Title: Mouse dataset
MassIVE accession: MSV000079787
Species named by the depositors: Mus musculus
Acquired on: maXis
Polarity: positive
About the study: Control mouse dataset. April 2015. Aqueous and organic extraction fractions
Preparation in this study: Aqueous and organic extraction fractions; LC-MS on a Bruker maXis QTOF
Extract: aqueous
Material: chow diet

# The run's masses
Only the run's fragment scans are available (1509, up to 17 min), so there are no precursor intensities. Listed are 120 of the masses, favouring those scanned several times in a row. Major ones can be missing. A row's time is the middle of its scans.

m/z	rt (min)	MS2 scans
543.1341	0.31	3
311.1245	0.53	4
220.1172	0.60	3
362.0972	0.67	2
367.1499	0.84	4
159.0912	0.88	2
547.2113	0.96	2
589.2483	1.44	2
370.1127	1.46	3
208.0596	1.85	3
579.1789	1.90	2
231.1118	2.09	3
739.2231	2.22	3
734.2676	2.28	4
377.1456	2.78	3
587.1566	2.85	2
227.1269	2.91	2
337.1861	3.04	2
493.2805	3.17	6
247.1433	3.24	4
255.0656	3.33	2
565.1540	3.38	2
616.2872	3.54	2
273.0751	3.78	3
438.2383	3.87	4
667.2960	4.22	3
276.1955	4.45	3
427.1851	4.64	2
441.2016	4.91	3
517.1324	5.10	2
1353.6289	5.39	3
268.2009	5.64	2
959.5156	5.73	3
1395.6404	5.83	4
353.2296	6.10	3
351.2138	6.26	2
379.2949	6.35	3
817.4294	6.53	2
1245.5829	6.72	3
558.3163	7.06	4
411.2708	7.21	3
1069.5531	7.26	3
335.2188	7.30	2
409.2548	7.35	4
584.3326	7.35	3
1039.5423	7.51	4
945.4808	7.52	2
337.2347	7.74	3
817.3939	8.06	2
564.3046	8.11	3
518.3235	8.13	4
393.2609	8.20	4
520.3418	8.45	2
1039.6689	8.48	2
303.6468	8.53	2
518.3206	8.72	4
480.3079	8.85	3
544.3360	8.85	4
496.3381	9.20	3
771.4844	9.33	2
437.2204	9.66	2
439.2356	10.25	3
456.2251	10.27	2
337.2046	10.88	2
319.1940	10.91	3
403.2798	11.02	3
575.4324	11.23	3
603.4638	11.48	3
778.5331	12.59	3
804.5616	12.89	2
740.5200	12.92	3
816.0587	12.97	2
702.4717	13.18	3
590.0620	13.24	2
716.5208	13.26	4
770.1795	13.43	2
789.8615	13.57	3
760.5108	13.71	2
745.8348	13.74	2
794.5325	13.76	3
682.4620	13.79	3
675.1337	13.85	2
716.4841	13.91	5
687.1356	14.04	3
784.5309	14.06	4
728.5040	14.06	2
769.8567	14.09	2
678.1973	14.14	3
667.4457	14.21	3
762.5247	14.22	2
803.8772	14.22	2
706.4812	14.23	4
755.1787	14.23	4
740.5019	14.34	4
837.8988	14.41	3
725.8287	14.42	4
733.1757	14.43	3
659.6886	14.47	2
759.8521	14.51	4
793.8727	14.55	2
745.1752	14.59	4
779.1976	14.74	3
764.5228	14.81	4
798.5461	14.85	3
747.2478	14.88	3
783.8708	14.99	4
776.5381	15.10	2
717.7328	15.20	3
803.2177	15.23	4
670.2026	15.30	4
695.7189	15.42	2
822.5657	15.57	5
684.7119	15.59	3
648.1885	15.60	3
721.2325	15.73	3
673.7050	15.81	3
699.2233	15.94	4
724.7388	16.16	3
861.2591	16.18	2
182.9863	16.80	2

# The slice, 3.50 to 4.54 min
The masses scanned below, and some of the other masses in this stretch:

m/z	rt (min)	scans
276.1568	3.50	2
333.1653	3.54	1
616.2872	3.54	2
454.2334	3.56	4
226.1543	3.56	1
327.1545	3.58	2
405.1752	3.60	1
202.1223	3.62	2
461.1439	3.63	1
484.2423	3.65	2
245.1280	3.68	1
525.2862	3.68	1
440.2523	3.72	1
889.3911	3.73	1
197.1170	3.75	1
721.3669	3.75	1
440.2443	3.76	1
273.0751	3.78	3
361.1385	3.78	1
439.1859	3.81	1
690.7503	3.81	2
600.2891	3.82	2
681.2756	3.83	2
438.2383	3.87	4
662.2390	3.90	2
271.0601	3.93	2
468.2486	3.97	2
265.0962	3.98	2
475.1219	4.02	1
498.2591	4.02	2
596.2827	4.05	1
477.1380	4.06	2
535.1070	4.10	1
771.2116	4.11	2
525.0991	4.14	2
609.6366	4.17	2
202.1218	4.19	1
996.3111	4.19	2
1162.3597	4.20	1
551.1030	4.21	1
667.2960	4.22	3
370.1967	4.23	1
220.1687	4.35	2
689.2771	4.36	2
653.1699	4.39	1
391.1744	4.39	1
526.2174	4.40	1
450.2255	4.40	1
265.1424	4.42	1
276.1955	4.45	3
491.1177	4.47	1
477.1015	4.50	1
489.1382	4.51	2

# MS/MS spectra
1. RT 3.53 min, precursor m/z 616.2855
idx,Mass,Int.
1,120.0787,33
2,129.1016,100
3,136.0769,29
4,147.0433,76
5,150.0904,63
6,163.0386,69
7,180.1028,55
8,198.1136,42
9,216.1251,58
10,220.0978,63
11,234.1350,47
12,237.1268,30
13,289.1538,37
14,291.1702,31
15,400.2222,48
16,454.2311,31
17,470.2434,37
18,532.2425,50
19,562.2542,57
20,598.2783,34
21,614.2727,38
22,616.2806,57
Ion C31H42N3O10+, likely [M+H]+ of C31H41N3O10; structure open. This scan alone may not settle the call.
Assigned peaks: 616.2806 C31H42N3O10+ (precursor) | 562.2542 C31H36N3O7+ (loss of 3 H2O) | 532.2425 C30H34N3O6+ | 470.2434 C29H32N3O3+ | 454.2311 C25H32N3O5+ | 400.2222 C22H30N3O4+ | 291.1702 C16H23N2O3+ | 289.1538 C16H21N2O3+ | 237.1268 C17H17O+ | 234.1350 C13H18N2O2+• | 220.0978 C15H12N2+• | 216.1251 C13H16N2O+• | 198.1136 C13H14N2+• | 163.0386 C9H7O3+ | 150.0904 C9H12NO+ | 147.0433 C9H7O2+ | 129.1016 C6H13N2O+

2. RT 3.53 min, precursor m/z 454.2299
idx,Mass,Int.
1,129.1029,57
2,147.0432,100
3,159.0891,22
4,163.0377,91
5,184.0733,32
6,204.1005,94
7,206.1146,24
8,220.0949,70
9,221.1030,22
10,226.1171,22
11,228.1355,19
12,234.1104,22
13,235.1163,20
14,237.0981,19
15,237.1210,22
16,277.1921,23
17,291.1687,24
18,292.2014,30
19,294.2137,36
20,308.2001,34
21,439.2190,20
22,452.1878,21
By mass alone: 129.1029 C6H13N2O+. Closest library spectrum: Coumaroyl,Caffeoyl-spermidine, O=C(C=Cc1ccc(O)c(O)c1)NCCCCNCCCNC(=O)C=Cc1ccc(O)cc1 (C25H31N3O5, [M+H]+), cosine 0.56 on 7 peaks; too weak to name it.

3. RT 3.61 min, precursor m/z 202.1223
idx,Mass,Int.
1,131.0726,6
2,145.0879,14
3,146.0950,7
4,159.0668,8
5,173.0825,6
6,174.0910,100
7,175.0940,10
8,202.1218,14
Ion C13H16NO+, likely [M+H]+ of C13H15NO; structure open.
Assigned peaks: 202.1218 C13H16NO+ (precursor) | 174.0910 C11H12NO+ (loss of C2H4) | 146.0950 C10H12N+ (loss of C3H4O) | 145.0879 C10H11N+•
Possible structures for C13H15NO [M+H]+ (probability): 6-ethoxy-2,4-dimethylquinoline, CCOc1ccc2nc(C)cc(C)c2c1 (53%) | not listed (47%)

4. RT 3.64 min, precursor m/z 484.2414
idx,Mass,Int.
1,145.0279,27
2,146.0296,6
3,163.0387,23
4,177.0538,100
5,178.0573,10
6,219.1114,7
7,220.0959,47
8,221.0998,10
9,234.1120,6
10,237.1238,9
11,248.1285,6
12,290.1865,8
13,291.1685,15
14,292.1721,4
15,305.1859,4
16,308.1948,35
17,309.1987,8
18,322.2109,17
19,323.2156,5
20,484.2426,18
Tentative: Caffeoyl,feruloyl-spermidine (C26H33N3O6, [M+H]+), COc1cc(C=CC(=O)NCCCCNCCCNC(=O)C=Cc2ccc(O)c(O)c2)ccc1O, or a close isomer.
Assigned peaks: 484.2426 C26H34N3O6+ (precursor) | 322.2109 C17H28N3O3+ | 308.1948 C16H26N3O3+ | 291.1685 C16H23N2O3+ | 248.1285 C14H18NO3+ | 220.0959 C12H14NO3+ | 177.0538 C10H9O3+ | 163.0387 C9H7O3+

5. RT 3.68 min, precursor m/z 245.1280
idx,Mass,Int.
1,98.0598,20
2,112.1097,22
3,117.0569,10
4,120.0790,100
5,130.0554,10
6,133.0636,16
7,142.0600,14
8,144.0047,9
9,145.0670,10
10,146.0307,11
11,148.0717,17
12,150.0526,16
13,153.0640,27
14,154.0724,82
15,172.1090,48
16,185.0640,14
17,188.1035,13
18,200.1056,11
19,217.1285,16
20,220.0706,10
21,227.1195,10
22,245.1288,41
Ion C14H17N2O2+, likely [M+H]+ of C14H16N2O2; structure open. Much of the strong signal is not assigned to this ion.

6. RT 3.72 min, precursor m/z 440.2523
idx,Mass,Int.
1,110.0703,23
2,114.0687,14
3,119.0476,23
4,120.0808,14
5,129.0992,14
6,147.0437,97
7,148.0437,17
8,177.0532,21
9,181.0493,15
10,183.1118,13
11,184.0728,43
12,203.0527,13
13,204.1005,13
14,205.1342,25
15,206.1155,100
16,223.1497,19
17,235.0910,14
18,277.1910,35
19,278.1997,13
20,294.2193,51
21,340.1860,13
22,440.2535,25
Losses from the precursor: C6H10O5 to 278.1997. By mass alone: 120.0808 C8H10N+, 110.0703 C5H8N3+. Possible markers: 110.0703 (histidine immonium).

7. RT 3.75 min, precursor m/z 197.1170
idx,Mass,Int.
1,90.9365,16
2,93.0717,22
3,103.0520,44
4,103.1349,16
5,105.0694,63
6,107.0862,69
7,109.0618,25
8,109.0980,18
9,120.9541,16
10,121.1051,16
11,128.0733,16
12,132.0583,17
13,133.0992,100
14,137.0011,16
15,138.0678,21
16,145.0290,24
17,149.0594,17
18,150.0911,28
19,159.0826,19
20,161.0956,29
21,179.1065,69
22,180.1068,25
Ion formula C11H17O3+; adduct and structure open. Much of the strong signal is not assigned to this ion.

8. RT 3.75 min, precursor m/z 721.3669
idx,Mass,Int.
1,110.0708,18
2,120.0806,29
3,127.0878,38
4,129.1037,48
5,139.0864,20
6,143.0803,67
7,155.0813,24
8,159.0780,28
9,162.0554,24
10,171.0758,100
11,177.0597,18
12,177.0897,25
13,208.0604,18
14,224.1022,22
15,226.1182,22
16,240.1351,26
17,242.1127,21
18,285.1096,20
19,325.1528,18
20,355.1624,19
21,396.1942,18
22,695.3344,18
By mass alone: 139.0864 C7H11N2O+, 120.0806 C8H10N+. Possible markers: 120.0806 (phenylalanine immonium).

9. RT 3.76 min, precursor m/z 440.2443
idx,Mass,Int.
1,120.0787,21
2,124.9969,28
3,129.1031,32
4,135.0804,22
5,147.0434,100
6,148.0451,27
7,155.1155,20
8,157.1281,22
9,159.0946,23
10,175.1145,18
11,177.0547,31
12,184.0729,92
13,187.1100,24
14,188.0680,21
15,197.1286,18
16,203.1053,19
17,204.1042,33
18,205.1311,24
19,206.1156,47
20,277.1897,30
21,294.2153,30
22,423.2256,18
By mass alone: 135.0804 C9H11O+.

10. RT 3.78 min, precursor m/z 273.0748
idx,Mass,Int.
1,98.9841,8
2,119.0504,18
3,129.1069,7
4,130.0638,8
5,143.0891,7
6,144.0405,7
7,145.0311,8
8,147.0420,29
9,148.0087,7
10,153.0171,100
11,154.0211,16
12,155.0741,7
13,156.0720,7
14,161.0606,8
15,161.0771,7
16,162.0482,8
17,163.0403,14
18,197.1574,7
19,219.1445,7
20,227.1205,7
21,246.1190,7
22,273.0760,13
Ion formula C15H13O5+; adduct and structure open.
Assigned peaks: 273.0760 C15H13O5+ (precursor) | 153.0171 C7H5O4+
Possible structures for C15H12O5 [M+H]+ (probability): Naringenin chalcone, O=C(C=Cc1ccc(O)cc1)c1c(O)cc(O)cc1O (10%) | naringenin, O=C1CC(c2ccc(O)cc2)Oc2cc(O)cc(O)c21 (4%) | not listed (86%)

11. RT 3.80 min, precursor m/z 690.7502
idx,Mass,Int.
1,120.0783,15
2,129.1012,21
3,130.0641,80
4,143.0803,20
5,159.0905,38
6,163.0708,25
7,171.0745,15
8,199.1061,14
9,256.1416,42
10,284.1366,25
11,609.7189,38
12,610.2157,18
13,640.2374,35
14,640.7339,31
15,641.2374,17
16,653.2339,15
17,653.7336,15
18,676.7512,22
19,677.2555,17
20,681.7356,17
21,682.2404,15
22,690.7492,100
By mass alone: 159.0905 C10H11N2+, 130.0641 C9H8N+. Possible markers: 159.0905 (tryptophan immonium), 130.0641 (indole methylene).

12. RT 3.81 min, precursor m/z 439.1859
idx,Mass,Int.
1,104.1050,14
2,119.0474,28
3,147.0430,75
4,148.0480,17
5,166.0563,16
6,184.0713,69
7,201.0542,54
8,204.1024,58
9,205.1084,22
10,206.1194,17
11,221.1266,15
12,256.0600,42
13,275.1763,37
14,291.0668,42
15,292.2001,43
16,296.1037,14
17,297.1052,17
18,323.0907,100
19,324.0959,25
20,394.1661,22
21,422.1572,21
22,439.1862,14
Losses from the precursor: NH3 to 422.1572. Candidate ion formulas, none certain: C16H31N4O8S+ 0.10.

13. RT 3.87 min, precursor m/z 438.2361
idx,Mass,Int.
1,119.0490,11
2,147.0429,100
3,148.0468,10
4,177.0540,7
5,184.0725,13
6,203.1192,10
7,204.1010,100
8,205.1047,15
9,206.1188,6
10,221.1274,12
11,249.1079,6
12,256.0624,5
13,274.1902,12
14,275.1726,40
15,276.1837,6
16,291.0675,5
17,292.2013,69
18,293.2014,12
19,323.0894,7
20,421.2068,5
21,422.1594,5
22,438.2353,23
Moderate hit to Dicoumaroyl Spermidine, O=C(C=Cc1ccc(O)cc1)NCCCCNCCCNC(=O)C=Cc1ccc(O)cc1; C25H31N3O4 as [M+H]+. The formula is firmer than the structure.
Assigned peaks: 438.2353 C25H32N3O4+ (precursor) | 293.2014 C20H25N2+ | 292.2013 C16H26N3O2+ | 274.1902 C16H24N3O+ | 221.1274 C12H17N2O2+ | 204.1010 C12H14NO2+ | 147.0429 C9H7O2+ | 119.0490 C8H7O+

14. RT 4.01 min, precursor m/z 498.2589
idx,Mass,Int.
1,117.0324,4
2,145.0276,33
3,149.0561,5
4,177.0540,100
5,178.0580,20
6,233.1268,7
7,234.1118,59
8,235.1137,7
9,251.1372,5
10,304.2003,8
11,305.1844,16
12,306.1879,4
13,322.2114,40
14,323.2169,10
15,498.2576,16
Formula C27H35N3O6, ion [M+H]+. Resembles Di-feruloyl-spermidine (COc1cc(C=CC(=O)NCCCCNCCCNC(=O)C=Cc2ccc(O)c(OC)c2)ccc1O) but not peak for peak; possibly an isomer.
Assigned peaks: 498.2576 C27H36N3O6+ (precursor) | 322.2114 C17H28N3O3+ | 305.1844 C17H25N2O3+ | 234.1118 C13H16NO3+ | 177.0540 C10H9O3+ | 145.0276 C9H5O2+

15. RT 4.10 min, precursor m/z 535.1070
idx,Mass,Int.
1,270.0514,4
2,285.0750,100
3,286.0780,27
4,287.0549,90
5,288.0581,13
Ion formula C24H23O14+; adduct and structure open.
Assigned peaks: 287.0549 C15H11O6+ | 285.0750 C16H13O5+

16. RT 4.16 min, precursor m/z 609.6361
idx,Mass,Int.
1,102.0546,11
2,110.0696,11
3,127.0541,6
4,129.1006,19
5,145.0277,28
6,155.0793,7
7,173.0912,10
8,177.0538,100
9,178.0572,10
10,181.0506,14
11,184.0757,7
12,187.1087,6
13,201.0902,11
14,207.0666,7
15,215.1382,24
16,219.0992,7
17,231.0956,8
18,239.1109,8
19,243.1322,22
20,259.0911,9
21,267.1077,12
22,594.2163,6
By mass alone: 173.0912 C7H13N2O3+, 127.0541 C10H7+, 102.0546 C4H8NO2+.

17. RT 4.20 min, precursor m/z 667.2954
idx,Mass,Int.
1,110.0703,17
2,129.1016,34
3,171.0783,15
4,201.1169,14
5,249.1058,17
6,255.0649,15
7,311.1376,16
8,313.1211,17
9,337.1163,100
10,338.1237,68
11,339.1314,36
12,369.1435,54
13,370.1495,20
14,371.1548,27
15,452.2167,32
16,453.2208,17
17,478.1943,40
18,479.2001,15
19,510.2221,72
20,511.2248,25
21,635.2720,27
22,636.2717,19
Ion C34H43N4O10+, likely [M+H]+ of C34H42N4O10; structure open.
Assigned peaks: 635.2720 C33H39N4O9+ (loss of CH4O) | 510.2221 C27H32N3O7+ | 478.1943 C26H28N3O6+ | 453.2208 C22H33N2O8+ | 452.2167 C25H30N3O5+ | 371.1548 C15H23N4O7+ | 369.1435 C20H21N2O5+ | 339.1314 C19H19N2O4+ | 338.1237 C16H20NO7+ | 337.1163 C19H17N2O4+ | 311.1376 C18H19N2O3+ | 249.1058 C9H17N2O6+ | 171.0783 C10H9N3+• | 129.1016 C6H13N2O+ | 110.0703 C5H8N3+
Possible structures for C34H42N4O10 [M+H]+ (probability): COC(=O)C1C(=O)c2c([nH]c(CC3NC(=O)C(C)=C3CCO)c2C)C1c1[nH]c(CC2NC(=O)C(C(O)CO)=C2C)c(C)c1CCC(=O)O (in silico) (16%) | not listed (84%)

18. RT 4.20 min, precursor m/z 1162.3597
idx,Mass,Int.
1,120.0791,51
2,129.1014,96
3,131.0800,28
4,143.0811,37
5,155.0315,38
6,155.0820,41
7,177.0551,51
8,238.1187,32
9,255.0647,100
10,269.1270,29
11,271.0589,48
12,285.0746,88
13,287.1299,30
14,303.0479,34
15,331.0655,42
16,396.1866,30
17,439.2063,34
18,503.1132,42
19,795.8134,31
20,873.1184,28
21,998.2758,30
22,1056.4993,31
By mass alone: 131.0800 C5H11N2O2+.

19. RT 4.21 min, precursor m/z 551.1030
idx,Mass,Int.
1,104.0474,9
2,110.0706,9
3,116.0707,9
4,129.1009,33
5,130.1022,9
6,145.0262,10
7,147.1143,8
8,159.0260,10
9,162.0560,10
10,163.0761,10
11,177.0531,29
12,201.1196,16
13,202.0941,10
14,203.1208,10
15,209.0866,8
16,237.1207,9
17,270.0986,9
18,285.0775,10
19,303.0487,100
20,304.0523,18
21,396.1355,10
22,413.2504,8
By mass alone: 116.0707 C5H10NO2+, 110.0706 C5H8N3+.

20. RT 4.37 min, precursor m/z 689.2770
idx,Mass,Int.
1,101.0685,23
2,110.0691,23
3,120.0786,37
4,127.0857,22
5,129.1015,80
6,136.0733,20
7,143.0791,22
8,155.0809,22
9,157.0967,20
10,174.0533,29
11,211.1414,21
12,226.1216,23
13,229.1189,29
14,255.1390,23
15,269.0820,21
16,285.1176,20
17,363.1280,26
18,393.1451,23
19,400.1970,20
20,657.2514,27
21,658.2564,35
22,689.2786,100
Ion C34H42N4NaO10+, likely [M+Na]+ of C34H42N4O10; structure open. Class: Tetrapyrroles and derivatives. This ion alone may not settle the call.
Assigned peaks: 689.2786 C34H42N4NaO10+ (precursor) | 658.2564 C33H39N4NaO9+• | 657.2514 C33H38N4NaO9+ (loss of CH4O) | 269.0820 C17H9N4+ | 226.1216 C15H16NO+ | 211.1414 C9H20N2NaO2+ | 157.0967 C7H13N2O2+ | 155.0809 C7H11N2O2+ | 143.0791 C4H12N2NaO2+ | 136.0733 C6H11NNaO+ | 129.1015 C6H13N2O+ | 127.0857 C6H11N2O+ | 120.0786 C6H11NNa+ | 110.0691 C3H9N3Na+

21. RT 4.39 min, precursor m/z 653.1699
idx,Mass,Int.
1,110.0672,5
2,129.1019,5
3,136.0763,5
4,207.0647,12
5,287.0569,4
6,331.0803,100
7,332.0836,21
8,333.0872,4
Ion formula C29H33O17+; adduct and structure open.
Assigned peaks: 331.0803 C17H15O7+ | 207.0647 C11H11O4+

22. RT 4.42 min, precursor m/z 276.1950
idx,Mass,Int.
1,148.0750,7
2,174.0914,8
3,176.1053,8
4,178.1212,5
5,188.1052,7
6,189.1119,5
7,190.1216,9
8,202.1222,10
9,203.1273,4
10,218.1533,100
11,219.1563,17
Ion C17H26NO2+, likely [M+H]+ of C17H25NO2; structure open.
Assigned peaks: 218.1533 C14H20NO+ (loss of C3H6O) | 202.1222 C13H16NO+ (loss of C4H10O) | 190.1216 C12H16NO+ (loss of C5H10O) | 188.1052 C12H14NO+ (loss of C5H12O) | 178.1212 C11H16NO+ (loss of C6H10O) | 176.1053 C11H14NO+ | 174.0914 C11H12NO+ | 148.0750 C9H10NO+

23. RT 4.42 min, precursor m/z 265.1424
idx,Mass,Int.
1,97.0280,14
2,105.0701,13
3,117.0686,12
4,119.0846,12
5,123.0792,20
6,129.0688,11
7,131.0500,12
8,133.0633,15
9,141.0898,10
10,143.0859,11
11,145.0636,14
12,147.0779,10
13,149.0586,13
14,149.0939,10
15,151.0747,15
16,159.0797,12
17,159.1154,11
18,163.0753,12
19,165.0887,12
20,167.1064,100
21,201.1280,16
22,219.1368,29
Ion formula C15H21O4+; adduct and structure open.
Assigned peaks: 219.1368 C14H19O2+ (loss of CH2O2) | 201.1280 C14H17O+ (loss of CH2O2 + H2O) | 167.1064 C10H15O2+ (loss of C5H6O2) | 163.0753 C10H11O2+ | 159.1154 C12H15+ | 159.0797 C11H11O+ | 151.0747 C9H11O2+ | 149.0586 C9H9O2+ | 145.0636 C10H9O+ | 143.0859 C11H11+ | 141.0898 C8H13O2+ | 133.0633 C9H9O+ | 129.0688 C10H9+ | 123.0792 C8H11O+ | 119.0846 C9H11+ | 117.0686 C9H9+ | 105.0701 C8H9+ | 97.0280 C5H5O2+

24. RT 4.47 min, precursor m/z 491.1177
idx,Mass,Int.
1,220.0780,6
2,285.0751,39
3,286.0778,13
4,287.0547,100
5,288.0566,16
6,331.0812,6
Ion formula C23H23O12+; adduct and structure open.
Assigned peaks: 331.0812 C17H15O7+ | 287.0547 C15H11O6+ | 285.0751 C16H13O5+

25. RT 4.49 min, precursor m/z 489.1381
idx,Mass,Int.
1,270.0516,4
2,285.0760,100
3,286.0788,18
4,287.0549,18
Ion C24H25O11+, likely [M+H]+ of C24H24O11; structure open.
Assigned peaks: 287.0549 C15H11O6+ | 285.0760 C16H13O5+
Possible structures for C24H24O11 [M+H]+ (probability): Acetylglycitin, COc1cc2c(=O)c(-c3ccc(O)cc3)coc2cc1OC1OC(COC(C)=O)C(O)C(O)C1O (9%) | COc1ccc(-c2cc(=O)c3c(O)cc(OC4OC(COC(C)=O)C(O)C(O)C4O)cc3o2)cc1 (5%) | not listed (86%)

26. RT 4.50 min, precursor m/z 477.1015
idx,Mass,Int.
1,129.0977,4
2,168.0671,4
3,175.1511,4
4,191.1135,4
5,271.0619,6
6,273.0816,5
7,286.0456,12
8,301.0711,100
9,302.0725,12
Ion C22H21O12+, likely [M+H]+ of C22H20O12; structure open. Class: Flavonoids.
Assigned peaks: 301.0711 C16H13O6+ | 286.0456 C15H10O6+•
Possible structures for C22H20O12 [M+H]+ (probability): COc1ccc(-c2cc(=O)c3c(O)cc(O)cc3o2)cc1OC1OC(C(=O)O)C(O)C(O)C1O (5%) | Diosmetin 7-glucuronide, COc1ccc(-c2cc(=O)c3c(O)cc(OC4OC(C(=O)O)C(O)C(O)C4O)cc3o2)cc1O (4%) | Chrysoeriol glucuronide, COc1cc(-c2cc(=O)c3c(O)cc(OC4OC(C(=O)O)C(O)C(O)C4O)cc3o2)ccc1O (4%) | not listed (87%)

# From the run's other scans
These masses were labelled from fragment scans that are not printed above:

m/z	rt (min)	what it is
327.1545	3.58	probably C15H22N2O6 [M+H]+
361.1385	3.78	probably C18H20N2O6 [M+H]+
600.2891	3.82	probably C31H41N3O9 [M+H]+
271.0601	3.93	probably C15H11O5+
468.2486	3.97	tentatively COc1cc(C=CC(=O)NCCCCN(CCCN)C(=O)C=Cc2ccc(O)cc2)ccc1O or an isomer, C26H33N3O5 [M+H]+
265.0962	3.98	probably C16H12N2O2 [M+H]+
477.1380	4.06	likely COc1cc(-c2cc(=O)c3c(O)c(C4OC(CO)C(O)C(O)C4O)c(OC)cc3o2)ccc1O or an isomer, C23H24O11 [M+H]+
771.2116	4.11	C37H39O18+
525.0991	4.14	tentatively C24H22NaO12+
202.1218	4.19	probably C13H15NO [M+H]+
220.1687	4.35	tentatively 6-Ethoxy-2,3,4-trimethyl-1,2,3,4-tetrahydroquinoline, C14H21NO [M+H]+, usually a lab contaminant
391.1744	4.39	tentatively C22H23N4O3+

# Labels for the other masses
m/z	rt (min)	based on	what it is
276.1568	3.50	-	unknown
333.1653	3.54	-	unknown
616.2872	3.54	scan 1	probably C31H41N3O10 [M+H]+
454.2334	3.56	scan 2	unknown
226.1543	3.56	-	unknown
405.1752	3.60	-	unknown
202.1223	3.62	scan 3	probably C13H15NO [M+H]+
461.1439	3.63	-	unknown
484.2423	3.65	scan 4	tentatively Caffeoyl,feruloyl-spermidine or an isomer, C26H33N3O6 [M+H]+
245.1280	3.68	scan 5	probably C14H16N2O2 [M+H]+ (the spectrum may be mixed)
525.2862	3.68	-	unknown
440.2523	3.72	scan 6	unknown
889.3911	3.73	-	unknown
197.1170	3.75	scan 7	probably C11H17O3+ (the spectrum may be mixed)
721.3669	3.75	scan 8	unknown
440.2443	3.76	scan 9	unknown
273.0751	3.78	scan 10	C15H13O5+
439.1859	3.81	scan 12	unknown
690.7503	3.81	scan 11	unknown
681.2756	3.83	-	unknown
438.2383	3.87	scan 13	tentatively Dicoumaroyl Spermidine or an isomer, C25H31N3O4 [M+H]+
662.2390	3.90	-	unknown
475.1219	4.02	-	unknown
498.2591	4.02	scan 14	tentatively Di-feruloyl-spermidine or an isomer, C27H35N3O6 [M+H]+
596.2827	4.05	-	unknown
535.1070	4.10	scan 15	C24H23O14+
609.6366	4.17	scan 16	unknown
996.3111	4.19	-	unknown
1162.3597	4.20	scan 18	unknown
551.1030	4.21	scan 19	unknown
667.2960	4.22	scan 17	probably C34H42N4O10 [M+H]+
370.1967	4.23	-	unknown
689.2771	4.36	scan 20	probably C34H42N4O10 [M+Na]+
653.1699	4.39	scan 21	C29H33O17+
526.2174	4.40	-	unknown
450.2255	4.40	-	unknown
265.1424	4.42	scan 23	C15H21O4+
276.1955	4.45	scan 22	probably C17H25NO2 [M+H]+
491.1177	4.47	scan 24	C23H23O12+
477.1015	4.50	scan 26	probably C22H20O12 [M+H]+
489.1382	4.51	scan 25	probably C24H24O11 [M+H]+